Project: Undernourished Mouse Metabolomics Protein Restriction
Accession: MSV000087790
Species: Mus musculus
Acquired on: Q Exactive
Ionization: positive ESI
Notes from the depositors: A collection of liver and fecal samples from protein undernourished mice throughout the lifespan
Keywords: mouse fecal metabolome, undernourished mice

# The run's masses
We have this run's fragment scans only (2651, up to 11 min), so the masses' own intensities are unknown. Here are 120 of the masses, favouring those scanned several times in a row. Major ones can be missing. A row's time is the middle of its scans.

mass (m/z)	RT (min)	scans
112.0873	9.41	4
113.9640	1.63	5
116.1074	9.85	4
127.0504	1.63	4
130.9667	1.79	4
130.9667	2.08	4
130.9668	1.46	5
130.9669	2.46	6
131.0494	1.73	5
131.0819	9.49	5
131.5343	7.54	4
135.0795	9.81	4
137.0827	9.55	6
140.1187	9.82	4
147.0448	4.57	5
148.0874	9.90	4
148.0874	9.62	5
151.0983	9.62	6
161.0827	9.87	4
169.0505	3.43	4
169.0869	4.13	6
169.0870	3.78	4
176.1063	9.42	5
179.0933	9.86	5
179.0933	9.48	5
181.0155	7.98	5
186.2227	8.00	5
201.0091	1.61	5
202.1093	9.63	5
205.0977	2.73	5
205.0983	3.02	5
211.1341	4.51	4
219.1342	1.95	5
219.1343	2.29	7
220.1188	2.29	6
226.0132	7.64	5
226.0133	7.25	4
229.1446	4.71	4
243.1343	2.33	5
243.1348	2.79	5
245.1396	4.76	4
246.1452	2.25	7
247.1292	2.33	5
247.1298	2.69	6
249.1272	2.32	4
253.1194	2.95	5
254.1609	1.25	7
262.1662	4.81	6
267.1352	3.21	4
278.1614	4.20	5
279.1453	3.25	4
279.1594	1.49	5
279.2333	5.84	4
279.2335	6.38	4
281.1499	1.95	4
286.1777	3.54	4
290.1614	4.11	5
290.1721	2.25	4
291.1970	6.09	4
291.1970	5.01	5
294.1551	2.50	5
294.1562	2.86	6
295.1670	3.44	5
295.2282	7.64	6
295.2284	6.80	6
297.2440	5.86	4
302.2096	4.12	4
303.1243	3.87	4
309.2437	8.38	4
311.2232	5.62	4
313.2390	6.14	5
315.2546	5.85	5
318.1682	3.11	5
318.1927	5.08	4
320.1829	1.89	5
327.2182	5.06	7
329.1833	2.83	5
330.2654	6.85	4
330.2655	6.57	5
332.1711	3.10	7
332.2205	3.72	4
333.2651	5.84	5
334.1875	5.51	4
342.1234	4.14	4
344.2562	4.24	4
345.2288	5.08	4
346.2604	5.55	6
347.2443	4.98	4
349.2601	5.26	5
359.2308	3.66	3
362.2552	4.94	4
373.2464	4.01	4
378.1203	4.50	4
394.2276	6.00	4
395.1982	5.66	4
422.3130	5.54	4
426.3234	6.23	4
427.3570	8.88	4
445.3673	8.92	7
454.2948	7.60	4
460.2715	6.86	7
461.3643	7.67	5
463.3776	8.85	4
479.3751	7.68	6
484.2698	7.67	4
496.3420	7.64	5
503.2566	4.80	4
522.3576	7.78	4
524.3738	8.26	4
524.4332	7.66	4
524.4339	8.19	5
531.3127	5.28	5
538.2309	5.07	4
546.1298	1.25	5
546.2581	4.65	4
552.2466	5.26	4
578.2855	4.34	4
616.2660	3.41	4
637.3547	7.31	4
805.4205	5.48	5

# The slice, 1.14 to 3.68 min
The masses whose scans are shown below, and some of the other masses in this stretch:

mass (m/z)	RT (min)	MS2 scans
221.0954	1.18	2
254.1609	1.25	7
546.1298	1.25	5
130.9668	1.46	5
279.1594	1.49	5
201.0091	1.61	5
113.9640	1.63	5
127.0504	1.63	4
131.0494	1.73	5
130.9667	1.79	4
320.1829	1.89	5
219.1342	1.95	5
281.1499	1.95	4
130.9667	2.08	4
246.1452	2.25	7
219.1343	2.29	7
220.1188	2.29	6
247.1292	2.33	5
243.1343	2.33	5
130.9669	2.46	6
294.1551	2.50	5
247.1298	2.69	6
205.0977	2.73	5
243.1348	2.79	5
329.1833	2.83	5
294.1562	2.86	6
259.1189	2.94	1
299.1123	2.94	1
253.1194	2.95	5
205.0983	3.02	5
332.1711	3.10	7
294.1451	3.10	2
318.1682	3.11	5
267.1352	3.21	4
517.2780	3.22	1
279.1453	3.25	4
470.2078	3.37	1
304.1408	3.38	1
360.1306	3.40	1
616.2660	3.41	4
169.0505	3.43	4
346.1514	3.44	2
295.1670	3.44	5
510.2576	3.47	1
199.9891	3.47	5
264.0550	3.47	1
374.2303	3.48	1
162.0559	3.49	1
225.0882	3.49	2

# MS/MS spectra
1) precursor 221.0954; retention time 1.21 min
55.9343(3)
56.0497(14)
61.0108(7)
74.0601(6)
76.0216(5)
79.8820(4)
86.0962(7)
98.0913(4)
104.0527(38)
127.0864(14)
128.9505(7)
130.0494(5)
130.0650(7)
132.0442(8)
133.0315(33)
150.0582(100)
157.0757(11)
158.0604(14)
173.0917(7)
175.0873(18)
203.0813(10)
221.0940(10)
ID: C8H17N2O3S+; most likely C8H16N2O3S as [M+H]+. No structure assigned. Estimated probability 0.98. Class: Carboxylic acids and derivatives.
Peaks:
56.0497 C3H6N+ loss of C5H11NO3S
61.0108 C2H5S+ loss of C6H12N2O3
74.0601 C3H8NO+ loss of C5H9NO2S
76.0216 C2H6NS+ loss of C6H11NO3
86.0962 C5H12N+ loss of C3H5NO3S
104.0527 C4H10NS+ loss of C4H7NO3
127.0864 C6H11N2O+ loss of C2H6O2S
133.0315 C5H9O2S+ loss of C3H8N2O
150.0582 C5H12NO2S+ loss of C3H5NO
221.0940 C8H17N2O3S+ (precursor)

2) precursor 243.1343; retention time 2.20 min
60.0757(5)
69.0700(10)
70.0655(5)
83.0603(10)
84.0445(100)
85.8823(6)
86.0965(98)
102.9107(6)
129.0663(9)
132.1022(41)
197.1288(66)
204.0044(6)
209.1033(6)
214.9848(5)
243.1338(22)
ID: C11H19N2O4+; most likely C11H18N2O4 as [M+H]+. No structure assigned. Estimated probability 0.81. Class: Carboxylic acids and derivatives.
Possible structures for C11H18N2O4 [M+H]+ (probability):
0.06 3-(5-butan-2-yl-3,6-dioxopiperazin-2-yl)propanoic acid, CCC(C)C1NC(=O)C(CCC(=O)O)NC1=O
0.06 PyroglutamylIsoleucine, CCC(C)C(NC(=O)C1CCC(=O)N1)C(=O)O
0.05 Pyroglutamylleucine, CC(C)CC(NC(=O)C1CCC(=O)N1)C(=O)O
0.83 other
Peaks:
69.0700 C5H9+ loss of C6H10N2O4
70.0655 C4H8N+ loss of C7H11NO4
83.0603 C4H7N2+ loss of C7H12O4
84.0445 C4H6NO+ loss of C7H13NO3
86.0965 C5H12N+ loss of C6H7NO4
129.0663 C5H9N2O2+ loss of C6H10O2
132.1022 C6H14NO2+ loss of C5H5NO2
197.1288 C10H17N2O2+ loss of CH2O2
243.1338 C11H19N2O4+ (precursor)

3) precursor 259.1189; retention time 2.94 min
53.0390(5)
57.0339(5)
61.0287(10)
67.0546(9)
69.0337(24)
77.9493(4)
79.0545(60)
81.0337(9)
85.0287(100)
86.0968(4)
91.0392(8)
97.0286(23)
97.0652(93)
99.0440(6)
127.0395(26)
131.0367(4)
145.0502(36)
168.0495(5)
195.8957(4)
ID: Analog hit: 4,4-dimethyl-3-[(2S,3R,4S,5S,6R)-3,4,5-trihydroxy-6-(hydroxymethyl)oxan-2-yl]oxyoxolan-2-one | CC1(C)COC(=O)C1OC1OC(CO)C(O)C(O)C1O | [M+H]+ | delta -34.0055 | -H2O2. Formula C12H18O6, [M+H]+. The formula is firmer than the structure.
Peaks:
53.0390 C4H5+
57.0339 C3H5O+
61.0287 C2H5O2+ loss of C10H14O4
67.0546 C5H7+ loss of C7H12O6
69.0337 C4H5O+ loss of C8H14O5
79.0545 C6H7+ loss of C6H12O6
81.0337 C5H5O+ loss of C7H14O5
85.0287 C4H5O2+ loss of C8H14O4
91.0392 C3H7O3+ loss of C9H12O3
97.0286 C5H5O2+ loss of C7H14O4
97.0652 C6H9O+ loss of C6H10O5
99.0440 C5H7O2+ loss of C7H12O4
127.0395 C6H7O3+ loss of C6H12O3
145.0502 C6H9O4+ loss of C6H10O2

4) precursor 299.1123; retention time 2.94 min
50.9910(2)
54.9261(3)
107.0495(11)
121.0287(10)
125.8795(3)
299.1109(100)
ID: C12H20NaO7+; most likely C12H20O7 as [M+Na]+. No structure assigned. Estimated probability 0.90. Class: Organooxygen compounds. This ion alone may not settle the call.
Peaks:
107.0495 C7H7O+
121.0287 C7H5O2+
299.1109 C12H20NaO7+ (precursor)

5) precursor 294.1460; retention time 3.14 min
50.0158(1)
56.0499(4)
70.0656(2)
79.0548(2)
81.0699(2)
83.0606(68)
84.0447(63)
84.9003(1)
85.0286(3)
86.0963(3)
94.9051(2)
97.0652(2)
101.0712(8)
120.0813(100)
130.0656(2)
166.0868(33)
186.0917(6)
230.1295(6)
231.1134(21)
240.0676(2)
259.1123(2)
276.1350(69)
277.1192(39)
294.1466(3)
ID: Composition C14H20N3O4+; not identified further. Estimated probability 1.00. Class: Carboxylic acids and derivatives.
Peaks:
56.0499 C3H6N+
83.0606 C4H7N2+
84.0447 C4H6NO+
101.0712 C4H9N2O+ loss of C10H11NO3
120.0813 C8H10N+ loss of C6H10N2O4
166.0868 C9H12NO2+ loss of C5H8N2O2
186.0917 C12H12NO+ loss of C2H8N2O3
230.1295 C13H16N3O+ loss of CH2O2 + H2O
231.1134 C13H15N2O2+ loss of CH5NO2
276.1350 C14H18N3O3+ loss of H2O
277.1192 C14H17N2O4+ loss of NH3
294.1466 C14H20N3O4+ (precursor)

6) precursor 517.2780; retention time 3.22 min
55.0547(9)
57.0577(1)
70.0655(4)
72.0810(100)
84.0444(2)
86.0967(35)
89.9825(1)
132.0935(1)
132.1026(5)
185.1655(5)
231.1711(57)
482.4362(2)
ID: Small ions: 132.1026 C6H14NO2+, 86.0967 C5H12N+, 72.0810 C4H10N+, 55.0547 C4H7+. Possible markers: 86.0967 (leucine or isoleucine immonium). Tentative formulas, best first: C24H41N2O10+, score 0.39. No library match.

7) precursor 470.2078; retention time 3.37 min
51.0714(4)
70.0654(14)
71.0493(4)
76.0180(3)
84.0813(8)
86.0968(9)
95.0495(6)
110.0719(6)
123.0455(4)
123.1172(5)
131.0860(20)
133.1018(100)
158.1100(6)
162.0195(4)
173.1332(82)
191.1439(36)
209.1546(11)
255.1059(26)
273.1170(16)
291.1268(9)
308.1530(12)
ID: Mass differences fit C6H10O5 to 308.1530. Small ions: 173.1332 C13H17+, 133.1018 C10H13+, 131.0860 C10H11+, 95.0495 C6H7O+, 86.0968 C5H12N+, 84.0813 C5H10N+, 70.0654 C4H8N+. Tentative formulas, best first: C19H36NO10S+, score 0.35. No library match.

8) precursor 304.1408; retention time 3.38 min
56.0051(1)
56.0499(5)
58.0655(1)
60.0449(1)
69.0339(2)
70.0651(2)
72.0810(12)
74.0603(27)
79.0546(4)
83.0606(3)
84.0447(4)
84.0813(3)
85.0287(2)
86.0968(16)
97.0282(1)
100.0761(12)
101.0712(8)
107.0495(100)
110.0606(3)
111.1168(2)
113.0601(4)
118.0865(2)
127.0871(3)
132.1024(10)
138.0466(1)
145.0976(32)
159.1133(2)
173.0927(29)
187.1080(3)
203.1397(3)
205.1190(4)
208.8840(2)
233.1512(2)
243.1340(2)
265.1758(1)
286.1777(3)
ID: Composition C13H22NO7+; not identified further. Estimated probability 1.00. Class: Organooxygen compounds.
Peaks:
107.0495 C7H7O+ loss of C6H15NO6
113.0601 C6H9O2+ loss of C7H13NO5

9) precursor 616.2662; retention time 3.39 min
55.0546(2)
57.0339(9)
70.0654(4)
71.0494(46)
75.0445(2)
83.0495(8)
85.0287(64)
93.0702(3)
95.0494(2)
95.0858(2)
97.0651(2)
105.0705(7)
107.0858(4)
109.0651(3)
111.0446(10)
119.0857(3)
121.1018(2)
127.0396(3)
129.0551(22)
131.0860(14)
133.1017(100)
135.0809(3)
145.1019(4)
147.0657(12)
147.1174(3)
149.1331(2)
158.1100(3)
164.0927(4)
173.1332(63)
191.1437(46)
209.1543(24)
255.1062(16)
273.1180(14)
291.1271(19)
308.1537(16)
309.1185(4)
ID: Best ion formula, uncertain: C25H46NO14S+. Estimated probability 0.65.
Peaks:
57.0339 C3H5O+
71.0494 C4H7O+
83.0495 C5H7O+
85.0287 C4H5O2+
105.0705 C8H9+
111.0446 C6H7O2+
129.0551 C6H9O3+
131.0860 C10H11+
133.1017 C10H13+
147.0657 C6H11O4+
164.0927 C6H14NO4+
173.1332 C13H17+
191.1437 C13H19O+
209.1543 C13H21O2+
255.1062 C13H19O3S+
291.1271 C13H23O5S+
308.1537 C13H26NO5S+

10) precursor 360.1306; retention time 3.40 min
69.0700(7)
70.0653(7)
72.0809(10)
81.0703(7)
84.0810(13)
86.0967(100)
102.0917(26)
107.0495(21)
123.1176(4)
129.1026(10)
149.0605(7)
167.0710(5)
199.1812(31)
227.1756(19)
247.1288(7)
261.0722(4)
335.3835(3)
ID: Small ions: 107.0495 C7H7O+, 102.0917 C5H12NO+, 86.0967 C5H12N+, 84.0810 C5H10N+, 81.0703 C6H9+, 72.0809 C4H10N+, 70.0653 C4H8N+, 69.0700 C5H9+. Possible markers: 86.0967 (leucine or isoleucine immonium). No formula scored well. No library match.

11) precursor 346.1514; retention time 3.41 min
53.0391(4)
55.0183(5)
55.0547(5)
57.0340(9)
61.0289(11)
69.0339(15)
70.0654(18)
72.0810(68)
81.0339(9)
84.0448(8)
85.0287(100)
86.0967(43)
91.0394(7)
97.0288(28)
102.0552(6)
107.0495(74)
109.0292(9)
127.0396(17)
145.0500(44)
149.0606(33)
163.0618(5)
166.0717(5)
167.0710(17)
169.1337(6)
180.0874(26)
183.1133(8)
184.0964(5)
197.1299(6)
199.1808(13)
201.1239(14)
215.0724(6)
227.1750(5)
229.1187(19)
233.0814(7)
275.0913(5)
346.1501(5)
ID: Composition C15H24NO8+; not identified further. Estimated probability 1.00. Class: Organooxygen compounds.
Peaks:
53.0391 C4H5+
55.0183 C3H3O+
55.0547 C4H7+
57.0340 C3H5O+
61.0289 C2H5O2+
69.0339 C4H5O+
81.0339 C5H5O+
85.0287 C4H5O2+
91.0394 C3H7O3+
97.0288 C5H5O2+
107.0495 C7H7O+
109.0292 C6H5O2+
127.0396 C6H7O3+
145.0500 C6H9O4+
149.0606 C9H9O2+ loss of C6H15NO6
166.0717 C5H12NO5+ loss of C10H12O3
167.0710 C9H11O3+ loss of C6H13NO5
180.0874 C6H14NO5+ loss of C9H10O3
233.0814 C13H13O4+
275.0913 C15H15O5+
346.1501 C15H24NO8+ (precursor)

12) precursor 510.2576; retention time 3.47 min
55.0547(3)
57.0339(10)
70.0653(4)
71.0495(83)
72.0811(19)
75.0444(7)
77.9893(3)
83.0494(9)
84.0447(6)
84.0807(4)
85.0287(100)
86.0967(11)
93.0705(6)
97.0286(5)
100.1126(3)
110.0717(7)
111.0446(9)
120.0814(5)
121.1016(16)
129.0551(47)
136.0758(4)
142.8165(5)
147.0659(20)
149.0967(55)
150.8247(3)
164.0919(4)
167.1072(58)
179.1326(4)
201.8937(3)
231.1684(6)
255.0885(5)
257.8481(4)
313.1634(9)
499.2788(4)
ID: C22H40NO12+; most likely C22H36O12 as [M+NH4]+. No structure assigned. Estimated probability 0.97.
Peaks:
57.0339 C3H5O+
71.0495 C4H7O+
75.0444 C3H7O2+
83.0494 C5H7O+
85.0287 C4H5O2+
93.0705 C7H9+
97.0286 C5H5O2+
111.0446 C6H7O2+
121.1016 C9H13+
129.0551 C6H9O3+
147.0659 C6H11O4+
149.0967 C10H13O+
164.0919 C6H14NO4+
167.1072 C10H15O2+
255.0885 C12H15O6+

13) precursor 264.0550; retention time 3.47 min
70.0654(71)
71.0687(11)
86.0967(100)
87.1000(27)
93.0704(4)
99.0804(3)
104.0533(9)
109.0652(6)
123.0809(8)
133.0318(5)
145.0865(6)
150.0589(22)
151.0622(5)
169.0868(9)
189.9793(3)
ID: Tentative formulas, best first: C9H14NO6S+, score 0.80. If right, neutral C9H13NO6S, [M+H]+. If C9H14NO6S+: fragment formulas: 169.0868 C9H13O3+, 150.0589 C5H12NO2S+, 145.0865 C7H13O3+, 133.0318 C5H9O2S+, 123.0809 C8H11O+, 109.0652 C7H9O+, 104.0533 C4H10NS+, 86.0967 C5H12N+, 70.0654 C4H8N+. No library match.

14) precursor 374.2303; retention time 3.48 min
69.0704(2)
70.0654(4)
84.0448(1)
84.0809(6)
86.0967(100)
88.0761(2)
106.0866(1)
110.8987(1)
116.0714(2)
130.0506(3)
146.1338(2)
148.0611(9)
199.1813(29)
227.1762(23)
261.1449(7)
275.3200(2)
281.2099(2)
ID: Tentatively Ile-Ile-Glu, CCC(C)C(N)C(=O)NC(C(=O)NC(CCC(=O)O)C(=O)O)C(C)CC or a related isomer (C17H31N3O6, [M+H]+). Estimated probability 0.51.
Possible structures for C17H31N3O6 [M+H]+ (probability):
0.17 Ile-Ile-Glu, CCC(C)C(N)C(=O)NC(C(=O)NC(CCC(=O)O)C(=O)O)C(C)CC
0.10 Leu-Leu-Glu, CC(C)CC(N)C(=O)NC(CC(C)C)C(=O)NC(CCC(=O)O)C(=O)O
0.07 Ile-Leu-Glu, CCC(C)C(N)C(=O)NC(CC(C)C)C(=O)NC(CCC(=O)O)C(=O)O
0.05 Leu-Ile-Glu, CCC(C)C(NC(=O)C(N)CC(C)C)C(=O)NC(CCC(=O)O)C(=O)O
0.61 other
Peaks:
70.0654 C4H8N+
84.0809 C5H10N+
86.0967 C5H12N+
148.0611 C5H10NO4+
199.1813 C11H23N2O+ loss of C6H9NO5
227.1762 C12H23N2O2+ loss of C5H9NO4
261.1449 C11H21N2O5+ loss of C6H11NO

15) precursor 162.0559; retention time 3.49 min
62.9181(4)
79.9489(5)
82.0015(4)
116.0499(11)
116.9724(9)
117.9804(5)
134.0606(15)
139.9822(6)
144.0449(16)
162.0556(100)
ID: C9H8NO2+; most likely C9H7NO2 as [M+H]+. No structure assigned. A better scan would help confirm this. Estimated probability 0.91.
Possible structures for C9H7NO2 [M+H]+ (probability):
0.42 2,8-Quinolinediol, O=c1ccc2cccc(O)c2[nH]1
0.07 3-(hydroxymethyl)indol-2-one, O=C1N=c2ccccc2=C1CO
0.06 3-hydroxy-1H-quinolin-2-one, O=c1[nH]c2ccccc2cc1O
0.45 other
Peaks:
116.0499 C8H6N+ loss of CH2O2
134.0606 C8H8NO+ loss of CO
144.0449 C9H6NO+ loss of H2O
162.0556 C9H8NO2+ (precursor)

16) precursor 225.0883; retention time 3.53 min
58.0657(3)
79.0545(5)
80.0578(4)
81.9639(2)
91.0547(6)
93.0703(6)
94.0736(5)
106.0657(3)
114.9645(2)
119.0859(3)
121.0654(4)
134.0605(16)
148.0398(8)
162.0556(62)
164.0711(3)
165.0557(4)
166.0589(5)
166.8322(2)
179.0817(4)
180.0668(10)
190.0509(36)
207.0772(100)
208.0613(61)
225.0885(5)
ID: Composition C10H13N2O4+; not identified further. Estimated probability 1.00.
Peaks:
79.0545 C6H7+ loss of C4H6N2O4
91.0547 C7H7+ loss of C3H6N2O4
93.0703 C7H9+ loss of C3H4N2O4
121.0654 C8H9O+ loss of C2H4N2O3
134.0605 C8H8NO+ loss of C2H5NO3
148.0398 C8H6NO2+ loss of C2H7NO2
162.0556 C9H8NO2+ loss of CH5NO2
165.0557 C9H9O3+ loss of CH4N2O
179.0817 C9H11N2O2+ loss of CH2O2
180.0668 C9H10NO3+ loss of CH3NO
190.0509 C10H8NO3+ loss of H2O + NH3
207.0772 C10H11N2O3+ loss of H2O
208.0613 C10H10NO4+ loss of NH3
225.0885 C10H13N2O4+ (precursor)

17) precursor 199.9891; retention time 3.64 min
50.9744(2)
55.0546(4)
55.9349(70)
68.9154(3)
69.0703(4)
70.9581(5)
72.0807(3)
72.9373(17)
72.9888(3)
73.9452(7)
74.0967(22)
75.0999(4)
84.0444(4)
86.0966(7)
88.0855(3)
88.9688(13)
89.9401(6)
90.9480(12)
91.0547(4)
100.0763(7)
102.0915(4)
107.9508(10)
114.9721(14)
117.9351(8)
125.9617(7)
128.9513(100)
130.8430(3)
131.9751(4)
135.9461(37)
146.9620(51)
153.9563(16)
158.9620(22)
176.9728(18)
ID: Likely inorganic or metal-containing ion. Estimated probability 0.80.

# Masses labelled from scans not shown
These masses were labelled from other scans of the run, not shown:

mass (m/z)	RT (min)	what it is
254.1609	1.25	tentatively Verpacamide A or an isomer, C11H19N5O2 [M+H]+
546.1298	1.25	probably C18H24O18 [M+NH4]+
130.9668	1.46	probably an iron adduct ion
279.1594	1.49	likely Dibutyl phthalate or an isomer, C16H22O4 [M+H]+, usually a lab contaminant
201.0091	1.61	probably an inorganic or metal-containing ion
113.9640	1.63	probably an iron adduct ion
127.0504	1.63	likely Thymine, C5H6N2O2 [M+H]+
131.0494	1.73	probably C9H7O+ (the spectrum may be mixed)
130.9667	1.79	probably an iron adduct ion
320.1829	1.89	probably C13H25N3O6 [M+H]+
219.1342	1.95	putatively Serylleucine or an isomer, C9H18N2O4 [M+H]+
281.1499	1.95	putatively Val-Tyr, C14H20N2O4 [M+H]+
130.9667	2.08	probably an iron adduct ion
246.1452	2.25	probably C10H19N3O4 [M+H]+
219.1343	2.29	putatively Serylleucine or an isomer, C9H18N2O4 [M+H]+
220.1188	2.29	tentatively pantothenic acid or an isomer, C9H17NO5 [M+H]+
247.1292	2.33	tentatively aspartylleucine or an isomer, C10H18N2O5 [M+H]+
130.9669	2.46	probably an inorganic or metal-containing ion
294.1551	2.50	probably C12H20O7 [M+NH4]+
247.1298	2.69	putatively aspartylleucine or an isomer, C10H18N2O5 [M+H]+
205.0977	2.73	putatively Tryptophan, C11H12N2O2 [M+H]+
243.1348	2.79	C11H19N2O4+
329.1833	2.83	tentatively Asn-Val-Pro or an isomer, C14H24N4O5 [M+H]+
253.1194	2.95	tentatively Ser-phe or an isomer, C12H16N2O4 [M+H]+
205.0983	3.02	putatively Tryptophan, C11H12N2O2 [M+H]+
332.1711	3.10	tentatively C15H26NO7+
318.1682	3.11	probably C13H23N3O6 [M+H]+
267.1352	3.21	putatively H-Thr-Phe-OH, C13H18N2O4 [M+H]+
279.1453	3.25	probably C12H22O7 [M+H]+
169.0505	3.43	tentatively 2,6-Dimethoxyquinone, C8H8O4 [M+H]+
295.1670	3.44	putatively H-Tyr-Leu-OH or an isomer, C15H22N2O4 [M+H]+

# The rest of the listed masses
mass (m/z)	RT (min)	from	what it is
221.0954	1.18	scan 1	probably C8H16N2O3S [M+H]+
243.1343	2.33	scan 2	probably C11H18N2O4 [M+H]+
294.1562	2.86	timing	probably [M+NH4]+ of the molecule that gives 299.1123 (C12H20O7)
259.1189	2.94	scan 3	probably C12H18O6 [M+H]+
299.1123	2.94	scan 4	probably C12H20O7 [M+Na]+
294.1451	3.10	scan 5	C14H20N3O4+
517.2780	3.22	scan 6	unlabelled
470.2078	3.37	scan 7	unlabelled
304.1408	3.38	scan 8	C13H22NO7+
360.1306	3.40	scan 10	unlabelled
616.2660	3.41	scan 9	tentatively C25H46NO14S+
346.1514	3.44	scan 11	C15H24NO8+
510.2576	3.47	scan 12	probably C22H36O12 [M+NH4]+
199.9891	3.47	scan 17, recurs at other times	probably an inorganic or metal-containing ion (perhaps background, or a peak's tail)
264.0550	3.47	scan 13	unlabelled
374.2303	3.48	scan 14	tentatively Ile-Ile-Glu or an isomer, C17H31N3O6 [M+H]+
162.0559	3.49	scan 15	probably C9H7NO2 [M+H]+
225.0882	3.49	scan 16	C10H13N2O4+

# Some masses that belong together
- At 2.94 min, 2 masses probably come from one molecule, C12H20O7: 299.1123 [M+Na]+ and 294.1562 [M+NH4]+.